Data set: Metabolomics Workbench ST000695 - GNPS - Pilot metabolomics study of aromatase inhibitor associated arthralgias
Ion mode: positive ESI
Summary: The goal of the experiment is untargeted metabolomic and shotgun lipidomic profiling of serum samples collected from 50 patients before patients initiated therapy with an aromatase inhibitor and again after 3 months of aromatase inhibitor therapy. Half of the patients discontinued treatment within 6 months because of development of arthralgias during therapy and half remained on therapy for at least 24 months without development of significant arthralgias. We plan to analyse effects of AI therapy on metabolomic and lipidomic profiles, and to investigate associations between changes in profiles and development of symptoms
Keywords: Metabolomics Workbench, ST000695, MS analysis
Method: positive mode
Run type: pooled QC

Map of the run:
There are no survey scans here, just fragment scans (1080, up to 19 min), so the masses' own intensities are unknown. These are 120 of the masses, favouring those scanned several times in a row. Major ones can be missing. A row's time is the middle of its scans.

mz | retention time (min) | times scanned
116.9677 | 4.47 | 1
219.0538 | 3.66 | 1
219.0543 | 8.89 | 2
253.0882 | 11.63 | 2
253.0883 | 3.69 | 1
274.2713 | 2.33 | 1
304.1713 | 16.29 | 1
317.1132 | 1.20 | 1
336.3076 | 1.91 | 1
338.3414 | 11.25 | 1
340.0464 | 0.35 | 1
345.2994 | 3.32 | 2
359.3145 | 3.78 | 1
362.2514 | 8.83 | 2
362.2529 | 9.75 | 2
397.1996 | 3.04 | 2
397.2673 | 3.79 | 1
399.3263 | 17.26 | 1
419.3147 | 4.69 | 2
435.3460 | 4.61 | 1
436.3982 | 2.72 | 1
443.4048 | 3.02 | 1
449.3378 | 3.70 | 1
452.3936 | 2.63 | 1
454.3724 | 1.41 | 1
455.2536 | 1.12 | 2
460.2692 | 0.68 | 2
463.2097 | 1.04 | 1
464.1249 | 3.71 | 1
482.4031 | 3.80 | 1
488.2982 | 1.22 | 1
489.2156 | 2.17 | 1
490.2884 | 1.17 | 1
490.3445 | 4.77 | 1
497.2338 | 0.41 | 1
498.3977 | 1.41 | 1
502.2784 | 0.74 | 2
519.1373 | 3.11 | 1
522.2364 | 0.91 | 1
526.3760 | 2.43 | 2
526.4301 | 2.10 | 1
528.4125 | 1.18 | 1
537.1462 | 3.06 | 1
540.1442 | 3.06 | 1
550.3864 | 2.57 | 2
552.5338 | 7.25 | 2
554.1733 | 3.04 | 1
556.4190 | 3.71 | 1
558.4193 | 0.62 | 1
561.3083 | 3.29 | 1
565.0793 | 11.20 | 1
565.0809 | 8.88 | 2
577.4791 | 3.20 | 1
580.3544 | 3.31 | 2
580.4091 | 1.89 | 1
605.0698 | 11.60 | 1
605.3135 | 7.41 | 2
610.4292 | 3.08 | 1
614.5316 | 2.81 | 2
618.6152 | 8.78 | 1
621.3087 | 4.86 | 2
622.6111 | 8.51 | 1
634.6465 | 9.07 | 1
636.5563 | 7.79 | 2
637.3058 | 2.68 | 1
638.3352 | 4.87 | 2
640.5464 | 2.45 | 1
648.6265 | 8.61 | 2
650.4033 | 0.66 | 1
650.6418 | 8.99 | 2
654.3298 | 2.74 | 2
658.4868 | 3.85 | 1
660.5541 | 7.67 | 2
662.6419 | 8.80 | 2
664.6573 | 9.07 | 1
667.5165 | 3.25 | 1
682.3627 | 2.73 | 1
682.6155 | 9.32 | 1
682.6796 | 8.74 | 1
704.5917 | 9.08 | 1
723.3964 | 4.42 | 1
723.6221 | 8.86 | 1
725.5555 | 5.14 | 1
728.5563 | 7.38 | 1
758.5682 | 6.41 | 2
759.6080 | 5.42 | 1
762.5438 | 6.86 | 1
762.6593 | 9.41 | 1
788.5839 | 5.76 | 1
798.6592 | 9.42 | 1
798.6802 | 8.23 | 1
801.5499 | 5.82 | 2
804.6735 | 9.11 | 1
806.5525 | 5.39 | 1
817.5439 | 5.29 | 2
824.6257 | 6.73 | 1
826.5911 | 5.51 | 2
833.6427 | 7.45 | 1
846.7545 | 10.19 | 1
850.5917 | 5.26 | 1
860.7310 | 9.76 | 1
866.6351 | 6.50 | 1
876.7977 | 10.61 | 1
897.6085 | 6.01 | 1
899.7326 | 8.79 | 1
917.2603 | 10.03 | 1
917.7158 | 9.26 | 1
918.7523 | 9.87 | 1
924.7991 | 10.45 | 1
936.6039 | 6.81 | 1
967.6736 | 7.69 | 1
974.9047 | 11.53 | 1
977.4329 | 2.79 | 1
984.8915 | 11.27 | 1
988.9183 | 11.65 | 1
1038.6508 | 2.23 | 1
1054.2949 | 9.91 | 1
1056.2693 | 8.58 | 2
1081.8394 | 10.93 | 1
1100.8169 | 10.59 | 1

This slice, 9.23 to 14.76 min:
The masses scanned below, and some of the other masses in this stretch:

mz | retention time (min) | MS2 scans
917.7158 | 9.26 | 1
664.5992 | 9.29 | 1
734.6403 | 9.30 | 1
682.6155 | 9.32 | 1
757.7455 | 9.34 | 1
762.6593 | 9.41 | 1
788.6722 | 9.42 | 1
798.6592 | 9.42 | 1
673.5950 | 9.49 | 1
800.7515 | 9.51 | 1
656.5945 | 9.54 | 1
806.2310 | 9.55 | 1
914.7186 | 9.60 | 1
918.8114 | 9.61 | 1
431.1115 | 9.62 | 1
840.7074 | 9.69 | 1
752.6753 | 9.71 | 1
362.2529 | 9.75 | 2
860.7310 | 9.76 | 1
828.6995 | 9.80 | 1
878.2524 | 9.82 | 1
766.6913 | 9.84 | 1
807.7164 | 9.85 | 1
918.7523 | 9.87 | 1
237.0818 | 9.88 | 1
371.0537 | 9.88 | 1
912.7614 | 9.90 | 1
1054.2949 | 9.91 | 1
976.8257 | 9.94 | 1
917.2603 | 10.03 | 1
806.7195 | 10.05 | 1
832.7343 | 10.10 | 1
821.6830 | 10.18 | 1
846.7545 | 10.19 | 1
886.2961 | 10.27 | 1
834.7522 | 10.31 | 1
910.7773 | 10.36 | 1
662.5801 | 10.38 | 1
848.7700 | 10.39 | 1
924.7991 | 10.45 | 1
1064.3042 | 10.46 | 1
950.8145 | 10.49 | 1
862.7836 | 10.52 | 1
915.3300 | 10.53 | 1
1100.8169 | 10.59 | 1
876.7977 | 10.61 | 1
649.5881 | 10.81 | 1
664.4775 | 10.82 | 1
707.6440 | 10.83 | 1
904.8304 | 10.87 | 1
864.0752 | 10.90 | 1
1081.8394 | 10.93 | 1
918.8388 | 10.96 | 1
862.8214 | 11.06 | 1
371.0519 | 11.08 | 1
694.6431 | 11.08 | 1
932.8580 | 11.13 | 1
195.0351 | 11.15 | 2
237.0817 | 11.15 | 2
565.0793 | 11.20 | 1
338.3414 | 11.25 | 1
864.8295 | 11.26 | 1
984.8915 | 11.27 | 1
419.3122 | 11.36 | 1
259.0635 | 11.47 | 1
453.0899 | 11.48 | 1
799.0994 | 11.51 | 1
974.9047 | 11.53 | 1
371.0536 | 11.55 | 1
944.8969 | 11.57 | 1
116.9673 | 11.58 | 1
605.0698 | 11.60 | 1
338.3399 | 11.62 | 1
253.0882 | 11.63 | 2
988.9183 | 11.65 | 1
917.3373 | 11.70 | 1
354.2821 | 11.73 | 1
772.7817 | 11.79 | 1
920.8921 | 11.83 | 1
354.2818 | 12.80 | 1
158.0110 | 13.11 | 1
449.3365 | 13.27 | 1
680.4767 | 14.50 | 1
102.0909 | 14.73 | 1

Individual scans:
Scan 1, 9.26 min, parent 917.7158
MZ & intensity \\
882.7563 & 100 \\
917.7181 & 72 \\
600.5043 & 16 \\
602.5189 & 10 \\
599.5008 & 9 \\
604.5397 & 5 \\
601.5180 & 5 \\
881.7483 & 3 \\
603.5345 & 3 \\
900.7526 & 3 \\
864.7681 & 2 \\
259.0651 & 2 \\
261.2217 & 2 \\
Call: Ion formula C57H98NaO7+; adduct and structure open. This ion alone may not settle the call.

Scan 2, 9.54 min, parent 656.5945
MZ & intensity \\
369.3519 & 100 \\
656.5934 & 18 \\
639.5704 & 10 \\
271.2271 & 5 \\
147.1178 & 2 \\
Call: Ion formula probably C43H78NO3+. Class: Steroids and steroid derivatives.
Fragment ions:
- 656.5934: C43H78NO3+ precursor
- 639.5704: C43H75O3+ (NH3 lost)
- 369.3519: C27H45+
- 271.2271: C16H31O3+

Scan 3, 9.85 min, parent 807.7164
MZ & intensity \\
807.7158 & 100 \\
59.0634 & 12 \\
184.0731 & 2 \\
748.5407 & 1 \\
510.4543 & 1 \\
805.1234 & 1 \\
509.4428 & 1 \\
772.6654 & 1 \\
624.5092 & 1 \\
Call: Ion formula probably C49H95N2O6+. This ion alone may not settle the call.

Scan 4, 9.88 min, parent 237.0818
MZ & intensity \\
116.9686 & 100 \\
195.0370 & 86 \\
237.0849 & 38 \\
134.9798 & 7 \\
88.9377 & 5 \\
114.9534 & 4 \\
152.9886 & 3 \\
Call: Likely inorganic or metal-containing ion.

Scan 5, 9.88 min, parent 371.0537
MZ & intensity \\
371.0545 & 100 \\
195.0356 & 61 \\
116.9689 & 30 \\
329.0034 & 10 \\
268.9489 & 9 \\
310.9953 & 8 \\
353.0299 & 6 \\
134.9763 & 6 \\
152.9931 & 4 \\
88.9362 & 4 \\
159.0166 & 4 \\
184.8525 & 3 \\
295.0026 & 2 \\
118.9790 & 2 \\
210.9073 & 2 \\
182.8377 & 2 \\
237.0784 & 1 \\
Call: Likely metal adduct ion.

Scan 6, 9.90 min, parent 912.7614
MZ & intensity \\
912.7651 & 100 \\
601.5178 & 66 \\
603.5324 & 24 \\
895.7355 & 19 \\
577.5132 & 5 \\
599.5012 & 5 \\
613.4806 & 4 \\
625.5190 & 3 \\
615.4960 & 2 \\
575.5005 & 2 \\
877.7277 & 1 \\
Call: Ion formula probably C57H102NO7+.
Fragment ions:
- 912.7651: C57H102NO7+ precursor
- 895.7355: C57H99O7+ (NH3 lost)
- 625.5190: C41H69O4+
- 613.4806: C39H65O5+
- 603.5324: C39H71O4+
- 601.5178: C39H69O4+
- 599.5012: C39H67O4+

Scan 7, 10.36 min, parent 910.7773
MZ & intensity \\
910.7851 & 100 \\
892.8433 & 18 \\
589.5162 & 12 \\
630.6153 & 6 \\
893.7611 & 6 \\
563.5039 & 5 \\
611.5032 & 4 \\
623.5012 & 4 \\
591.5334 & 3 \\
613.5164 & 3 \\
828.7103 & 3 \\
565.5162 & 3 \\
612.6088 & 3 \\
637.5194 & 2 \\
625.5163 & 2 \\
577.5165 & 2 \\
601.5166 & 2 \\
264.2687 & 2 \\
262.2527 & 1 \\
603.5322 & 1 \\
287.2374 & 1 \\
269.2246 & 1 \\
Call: Ion formula C58H104NO6+; adduct and structure open. Class: Glycerolipids. This scan alone may not settle the call.
Fragment ions:
- 910.7851: C58H104NO6+ precursor
- 893.7611: C58H101O6+ (NH3 lost)
- 828.7103: C52H94NO6+ (C6H10 lost)
- 637.5194: C42H69O4+
- 630.6153: C42H80NO2+
- 625.5163: C41H69O4+
- 623.5012: C41H67O4+
- 613.5164: C40H69O4+
- 612.6088: C42H78NO+
- 611.5032: C40H67O4+
- 603.5322: C39H71O4+
- 601.5166: C39H69O4+
- 591.5334: C38H71O4+
- 589.5162: C38H69O4+
- 577.5165: C37H69O4+
- 565.5162: C36H69O4+
- 563.5039: C36H67O4+
- 287.2374: C20H31O+
- 269.2246: C20H29+
- 264.2687: C18H34N+
- 262.2527: C18H32N+

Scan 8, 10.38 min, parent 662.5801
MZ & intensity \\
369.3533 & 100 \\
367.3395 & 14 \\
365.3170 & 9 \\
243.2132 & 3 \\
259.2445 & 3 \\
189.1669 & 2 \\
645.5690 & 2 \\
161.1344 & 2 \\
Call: Tentatively the lipid CE 18:4 (C45H72O2, [M+NH4]+).
Fragment ions:
- 369.3533: C27H45+
- 367.3395: C27H43+

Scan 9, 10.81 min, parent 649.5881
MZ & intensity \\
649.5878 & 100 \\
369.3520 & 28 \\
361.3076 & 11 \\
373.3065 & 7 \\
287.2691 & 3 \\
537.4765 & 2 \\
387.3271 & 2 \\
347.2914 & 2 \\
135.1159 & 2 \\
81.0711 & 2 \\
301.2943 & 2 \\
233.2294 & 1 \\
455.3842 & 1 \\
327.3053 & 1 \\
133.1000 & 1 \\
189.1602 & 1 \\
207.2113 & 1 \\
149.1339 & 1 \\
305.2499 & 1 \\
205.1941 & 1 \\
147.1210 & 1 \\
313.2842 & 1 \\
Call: Tentatively the lipid CE 18:2 (C45H76O2, [M+H]+).
Fragment ions:
- 649.5878: C45H77O2+ precursor
- 387.3271: C26H43O2+
- 369.3520: C27H45+
- 361.3076: C24H41O2+
- 327.3053: C24H39+
- 135.1159: C10H15+
- 81.0711: C6H9+

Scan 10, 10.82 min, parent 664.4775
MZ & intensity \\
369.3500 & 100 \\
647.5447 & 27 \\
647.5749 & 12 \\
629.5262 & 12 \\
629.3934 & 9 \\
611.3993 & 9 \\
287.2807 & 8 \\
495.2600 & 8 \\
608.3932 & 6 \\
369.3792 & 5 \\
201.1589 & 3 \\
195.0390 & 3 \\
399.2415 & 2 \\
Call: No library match. Tentative formulas, best first: C38H66NO8+, score 0.09.

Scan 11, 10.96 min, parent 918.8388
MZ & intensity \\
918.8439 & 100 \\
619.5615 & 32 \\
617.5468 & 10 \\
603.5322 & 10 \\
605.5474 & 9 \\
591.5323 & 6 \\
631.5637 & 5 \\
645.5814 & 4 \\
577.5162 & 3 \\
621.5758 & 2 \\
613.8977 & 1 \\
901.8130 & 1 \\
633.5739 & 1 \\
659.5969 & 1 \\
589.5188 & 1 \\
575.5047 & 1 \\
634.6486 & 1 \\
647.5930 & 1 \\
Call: Ion formula C58H112NO6+; adduct and structure open.
Fragment ions:
- 918.8439: C58H112NO6+ precursor
- 645.5814: C42H77O4+
- 631.5637: C41H75O4+
- 617.5468: C40H73O4+
- 605.5474: C39H73O4+
- 603.5322: C39H71O4+
- 591.5323: C38H71O4+
- 577.5162: C37H69O4+

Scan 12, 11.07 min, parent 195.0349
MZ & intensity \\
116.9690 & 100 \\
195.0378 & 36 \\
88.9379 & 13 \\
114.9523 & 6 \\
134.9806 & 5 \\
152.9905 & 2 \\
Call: Likely inorganic or metal-containing ion.

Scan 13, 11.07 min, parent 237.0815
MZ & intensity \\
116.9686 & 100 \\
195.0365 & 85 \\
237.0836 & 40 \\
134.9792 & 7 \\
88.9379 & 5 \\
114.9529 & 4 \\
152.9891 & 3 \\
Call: Likely inorganic or metal-containing ion.

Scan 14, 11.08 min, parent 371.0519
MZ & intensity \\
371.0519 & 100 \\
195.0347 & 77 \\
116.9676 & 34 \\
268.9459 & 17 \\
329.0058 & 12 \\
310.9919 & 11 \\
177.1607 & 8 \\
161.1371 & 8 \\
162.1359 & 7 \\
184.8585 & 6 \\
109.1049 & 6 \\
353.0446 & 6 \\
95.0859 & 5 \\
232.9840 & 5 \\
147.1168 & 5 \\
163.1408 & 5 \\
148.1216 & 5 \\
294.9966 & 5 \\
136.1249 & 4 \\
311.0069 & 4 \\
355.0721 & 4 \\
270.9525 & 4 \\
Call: Likely metal adduct ion. This scan alone may not settle the call.

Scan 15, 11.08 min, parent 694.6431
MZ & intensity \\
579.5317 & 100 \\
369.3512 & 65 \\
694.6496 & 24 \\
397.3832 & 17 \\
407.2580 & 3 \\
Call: Ion formula C47H84NO2+; adduct and structure open. This scan alone may not settle the call.

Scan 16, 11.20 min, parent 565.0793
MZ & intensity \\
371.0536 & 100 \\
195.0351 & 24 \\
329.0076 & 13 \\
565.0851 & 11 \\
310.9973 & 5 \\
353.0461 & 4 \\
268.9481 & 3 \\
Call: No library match. Tentative formulas, best first: C27H22N2O8PS+, score 0.09.

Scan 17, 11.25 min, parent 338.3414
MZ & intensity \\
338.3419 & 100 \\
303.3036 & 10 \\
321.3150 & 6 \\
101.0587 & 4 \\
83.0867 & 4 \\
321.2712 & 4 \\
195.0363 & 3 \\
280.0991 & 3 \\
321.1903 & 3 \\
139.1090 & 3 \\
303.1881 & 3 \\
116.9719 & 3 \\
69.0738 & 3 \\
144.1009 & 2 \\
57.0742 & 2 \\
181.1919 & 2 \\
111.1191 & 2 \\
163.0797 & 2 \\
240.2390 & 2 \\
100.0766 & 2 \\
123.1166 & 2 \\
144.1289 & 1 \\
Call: Ion formula C22H44NO+; adduct and structure open.

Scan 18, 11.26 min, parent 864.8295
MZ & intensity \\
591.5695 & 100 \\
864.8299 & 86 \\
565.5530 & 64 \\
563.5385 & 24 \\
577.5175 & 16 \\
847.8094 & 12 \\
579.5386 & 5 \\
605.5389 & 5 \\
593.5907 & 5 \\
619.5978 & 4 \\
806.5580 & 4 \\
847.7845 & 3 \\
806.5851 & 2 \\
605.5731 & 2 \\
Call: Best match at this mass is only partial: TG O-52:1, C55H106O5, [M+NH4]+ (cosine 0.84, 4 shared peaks). Formula: undetermined. Losses from the precursor: NH3 to 847.8094.

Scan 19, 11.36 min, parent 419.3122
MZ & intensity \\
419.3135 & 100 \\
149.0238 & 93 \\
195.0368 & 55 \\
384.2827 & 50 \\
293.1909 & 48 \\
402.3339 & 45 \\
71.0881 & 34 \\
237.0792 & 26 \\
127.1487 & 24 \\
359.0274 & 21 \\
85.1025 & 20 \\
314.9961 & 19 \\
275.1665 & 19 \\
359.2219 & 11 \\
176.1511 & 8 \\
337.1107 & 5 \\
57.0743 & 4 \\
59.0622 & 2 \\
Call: Ion formula C26H43O4+; adduct and structure open. This scan alone may not settle the call.

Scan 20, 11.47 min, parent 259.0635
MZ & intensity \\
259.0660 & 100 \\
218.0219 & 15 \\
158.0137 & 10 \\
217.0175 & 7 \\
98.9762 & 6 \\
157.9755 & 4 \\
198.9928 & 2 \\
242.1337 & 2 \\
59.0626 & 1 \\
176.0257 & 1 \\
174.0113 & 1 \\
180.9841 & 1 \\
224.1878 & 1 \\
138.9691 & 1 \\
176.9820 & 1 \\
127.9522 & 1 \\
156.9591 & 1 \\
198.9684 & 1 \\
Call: Probably not a sample metabolite as such: iron adduct ion, FeC13H17NO+.

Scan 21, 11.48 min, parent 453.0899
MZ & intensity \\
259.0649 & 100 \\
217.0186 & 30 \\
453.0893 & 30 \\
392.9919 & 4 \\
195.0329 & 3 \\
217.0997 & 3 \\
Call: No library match. Tentative formulas, best first: C18H23NaO10P+, score 0.15.

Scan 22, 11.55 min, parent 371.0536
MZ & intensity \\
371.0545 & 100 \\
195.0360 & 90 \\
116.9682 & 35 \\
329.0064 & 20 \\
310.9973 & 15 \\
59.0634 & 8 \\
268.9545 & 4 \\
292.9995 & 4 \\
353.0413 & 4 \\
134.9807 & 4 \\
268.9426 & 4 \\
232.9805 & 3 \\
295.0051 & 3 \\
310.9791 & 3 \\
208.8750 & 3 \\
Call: Likely metal adduct ion.

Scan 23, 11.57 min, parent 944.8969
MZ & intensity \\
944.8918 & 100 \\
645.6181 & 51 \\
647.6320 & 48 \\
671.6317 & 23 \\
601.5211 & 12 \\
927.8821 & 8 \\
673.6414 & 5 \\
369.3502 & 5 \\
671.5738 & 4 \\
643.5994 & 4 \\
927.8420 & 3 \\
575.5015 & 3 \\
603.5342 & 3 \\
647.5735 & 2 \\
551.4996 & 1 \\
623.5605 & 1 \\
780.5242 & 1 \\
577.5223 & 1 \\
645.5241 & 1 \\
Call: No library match. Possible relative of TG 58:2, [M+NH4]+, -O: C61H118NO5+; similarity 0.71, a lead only. Formula: undetermined.

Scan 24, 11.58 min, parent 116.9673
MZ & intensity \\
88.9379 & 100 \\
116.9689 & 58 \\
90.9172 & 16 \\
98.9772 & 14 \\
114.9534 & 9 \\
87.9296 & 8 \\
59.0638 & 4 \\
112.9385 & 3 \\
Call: Likely inorganic or metal-containing ion.

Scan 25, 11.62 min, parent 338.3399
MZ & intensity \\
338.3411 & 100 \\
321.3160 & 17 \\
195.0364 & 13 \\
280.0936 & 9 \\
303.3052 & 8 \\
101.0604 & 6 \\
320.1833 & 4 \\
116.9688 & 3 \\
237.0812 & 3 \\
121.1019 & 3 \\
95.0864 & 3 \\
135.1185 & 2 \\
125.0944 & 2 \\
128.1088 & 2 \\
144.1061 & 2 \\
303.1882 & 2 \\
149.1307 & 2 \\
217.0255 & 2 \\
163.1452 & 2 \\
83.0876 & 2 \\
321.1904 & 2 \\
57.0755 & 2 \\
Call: Ion formula C22H44NO+; adduct and structure open.

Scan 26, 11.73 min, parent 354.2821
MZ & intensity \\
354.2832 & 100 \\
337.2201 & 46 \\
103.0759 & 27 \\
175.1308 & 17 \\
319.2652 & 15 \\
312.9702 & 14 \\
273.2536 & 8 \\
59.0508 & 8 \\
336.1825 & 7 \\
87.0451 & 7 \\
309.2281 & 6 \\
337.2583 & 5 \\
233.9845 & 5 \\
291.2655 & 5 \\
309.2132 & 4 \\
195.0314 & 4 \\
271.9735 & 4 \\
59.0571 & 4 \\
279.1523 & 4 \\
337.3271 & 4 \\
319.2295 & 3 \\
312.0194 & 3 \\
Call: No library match. Formula: undetermined. Losses from the precursor: NH3 to 337.2583. By mass alone: 87.0451 C4H7O2+.

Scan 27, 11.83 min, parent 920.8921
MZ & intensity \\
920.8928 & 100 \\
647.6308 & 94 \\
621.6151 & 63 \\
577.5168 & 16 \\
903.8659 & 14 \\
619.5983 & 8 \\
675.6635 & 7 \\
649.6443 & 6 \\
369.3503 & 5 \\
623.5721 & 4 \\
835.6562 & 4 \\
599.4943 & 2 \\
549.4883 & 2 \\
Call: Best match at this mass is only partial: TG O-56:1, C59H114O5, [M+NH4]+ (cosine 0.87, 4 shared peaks). Formula: undetermined. Losses from the precursor: NH3 to 903.8659.

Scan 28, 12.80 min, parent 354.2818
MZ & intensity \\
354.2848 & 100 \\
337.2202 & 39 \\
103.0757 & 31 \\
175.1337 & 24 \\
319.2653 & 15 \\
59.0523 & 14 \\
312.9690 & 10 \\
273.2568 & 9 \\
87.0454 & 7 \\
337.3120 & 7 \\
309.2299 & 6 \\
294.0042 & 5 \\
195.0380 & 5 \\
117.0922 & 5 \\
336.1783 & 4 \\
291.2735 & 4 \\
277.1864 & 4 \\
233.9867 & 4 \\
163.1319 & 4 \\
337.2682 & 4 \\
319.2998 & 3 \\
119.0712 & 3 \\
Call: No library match. Formula: undetermined. By mass alone: 163.1319 C8H19O3+, 117.0922 C6H13O2+, 87.0454 C4H7O2+.

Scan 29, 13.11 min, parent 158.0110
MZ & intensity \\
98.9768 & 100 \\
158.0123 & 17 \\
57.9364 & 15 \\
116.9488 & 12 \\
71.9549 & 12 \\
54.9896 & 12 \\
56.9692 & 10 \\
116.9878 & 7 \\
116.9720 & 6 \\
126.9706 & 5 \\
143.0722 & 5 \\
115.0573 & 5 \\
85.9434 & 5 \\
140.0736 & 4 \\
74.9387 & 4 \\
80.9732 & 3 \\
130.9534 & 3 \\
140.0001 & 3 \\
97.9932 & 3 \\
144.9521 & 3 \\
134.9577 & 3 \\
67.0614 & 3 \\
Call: Likely inorganic or metal-containing ion.

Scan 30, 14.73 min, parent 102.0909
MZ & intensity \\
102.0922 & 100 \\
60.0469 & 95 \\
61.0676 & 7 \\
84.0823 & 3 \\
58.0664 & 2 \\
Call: Ion formula probably C5H12NO+.

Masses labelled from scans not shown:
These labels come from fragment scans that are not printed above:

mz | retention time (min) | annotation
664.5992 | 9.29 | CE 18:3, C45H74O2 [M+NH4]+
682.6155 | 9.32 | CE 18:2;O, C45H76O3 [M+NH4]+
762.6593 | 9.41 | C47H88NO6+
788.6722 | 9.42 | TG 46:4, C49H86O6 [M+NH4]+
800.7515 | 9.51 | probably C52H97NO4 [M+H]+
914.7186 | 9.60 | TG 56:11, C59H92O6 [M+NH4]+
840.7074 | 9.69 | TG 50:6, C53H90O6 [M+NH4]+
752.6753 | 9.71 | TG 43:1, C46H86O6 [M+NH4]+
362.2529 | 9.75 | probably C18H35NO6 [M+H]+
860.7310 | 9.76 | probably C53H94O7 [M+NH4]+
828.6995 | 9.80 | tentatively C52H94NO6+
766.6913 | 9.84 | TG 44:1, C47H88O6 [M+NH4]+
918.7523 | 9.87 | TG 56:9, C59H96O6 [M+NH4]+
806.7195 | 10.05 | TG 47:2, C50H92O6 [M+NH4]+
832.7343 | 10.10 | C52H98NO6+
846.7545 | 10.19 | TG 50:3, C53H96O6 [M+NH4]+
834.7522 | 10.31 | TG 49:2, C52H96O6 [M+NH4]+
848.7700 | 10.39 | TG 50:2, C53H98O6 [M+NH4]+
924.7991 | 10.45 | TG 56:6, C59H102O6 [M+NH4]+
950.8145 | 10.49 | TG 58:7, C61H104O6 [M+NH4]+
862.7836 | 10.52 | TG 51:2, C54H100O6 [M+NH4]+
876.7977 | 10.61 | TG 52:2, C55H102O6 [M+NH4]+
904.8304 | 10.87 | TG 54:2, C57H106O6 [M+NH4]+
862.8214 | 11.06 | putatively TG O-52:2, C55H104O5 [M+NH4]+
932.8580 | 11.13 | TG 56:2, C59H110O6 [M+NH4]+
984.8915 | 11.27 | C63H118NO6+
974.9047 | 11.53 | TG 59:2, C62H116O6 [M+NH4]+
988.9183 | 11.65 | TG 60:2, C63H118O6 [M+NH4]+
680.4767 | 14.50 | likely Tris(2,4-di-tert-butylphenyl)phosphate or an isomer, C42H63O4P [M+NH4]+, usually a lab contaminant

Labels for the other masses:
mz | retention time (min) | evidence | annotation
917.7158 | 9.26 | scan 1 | probably C57H98NaO7+
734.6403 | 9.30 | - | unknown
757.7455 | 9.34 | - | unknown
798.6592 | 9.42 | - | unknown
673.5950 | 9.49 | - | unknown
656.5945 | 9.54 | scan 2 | tentatively C43H78NO3+
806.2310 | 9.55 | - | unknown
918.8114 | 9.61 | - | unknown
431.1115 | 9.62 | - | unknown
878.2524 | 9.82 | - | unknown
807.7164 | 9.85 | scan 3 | tentatively C49H95N2O6+
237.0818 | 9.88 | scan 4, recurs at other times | probably an inorganic or metal-containing ion (perhaps background, or a peak's tail)
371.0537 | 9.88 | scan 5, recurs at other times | probably a metal adduct ion (perhaps background, or a peak's tail)
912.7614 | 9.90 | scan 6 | tentatively C57H102NO7+
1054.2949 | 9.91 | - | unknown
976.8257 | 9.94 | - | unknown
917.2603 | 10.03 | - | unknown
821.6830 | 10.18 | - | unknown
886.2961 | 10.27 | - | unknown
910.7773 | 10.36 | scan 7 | probably C58H104NO6+
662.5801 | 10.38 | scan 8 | tentatively CE 18:4, C45H72O2 [M+NH4]+
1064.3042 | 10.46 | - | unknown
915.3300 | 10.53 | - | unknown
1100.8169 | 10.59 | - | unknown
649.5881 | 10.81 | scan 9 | tentatively CE 18:2, C45H76O2 [M+H]+
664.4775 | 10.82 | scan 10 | unknown
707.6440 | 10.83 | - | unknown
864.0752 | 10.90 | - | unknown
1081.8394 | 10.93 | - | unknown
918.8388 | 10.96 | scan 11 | C58H112NO6+
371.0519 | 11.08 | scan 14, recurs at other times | probably a metal adduct ion (perhaps background, or a peak's tail)
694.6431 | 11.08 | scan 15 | probably C47H84NO2+
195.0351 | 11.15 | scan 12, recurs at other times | probably an inorganic or metal-containing ion (perhaps background, or a peak's tail)
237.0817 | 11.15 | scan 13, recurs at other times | probably an inorganic or metal-containing ion (perhaps background, or a peak's tail)
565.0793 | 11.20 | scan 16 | unknown
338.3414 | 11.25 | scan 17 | probably C22H44NO+
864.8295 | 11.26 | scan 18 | unknown
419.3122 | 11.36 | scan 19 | probably C26H43O4+
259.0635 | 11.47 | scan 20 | probably an iron adduct ion
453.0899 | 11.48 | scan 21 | unknown
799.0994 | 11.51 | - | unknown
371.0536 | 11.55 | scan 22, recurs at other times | probably a metal adduct ion (perhaps background, or a peak's tail)
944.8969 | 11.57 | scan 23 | unknown
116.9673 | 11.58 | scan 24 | probably an inorganic or metal-containing ion
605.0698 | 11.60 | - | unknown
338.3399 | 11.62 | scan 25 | probably C22H44NO+
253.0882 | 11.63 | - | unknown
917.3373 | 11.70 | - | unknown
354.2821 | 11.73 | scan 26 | unknown
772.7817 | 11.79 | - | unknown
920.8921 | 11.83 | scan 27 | unknown
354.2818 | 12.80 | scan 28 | unknown
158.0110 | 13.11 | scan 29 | probably an inorganic or metal-containing ion
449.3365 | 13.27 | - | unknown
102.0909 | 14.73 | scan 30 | tentatively C5H12NO+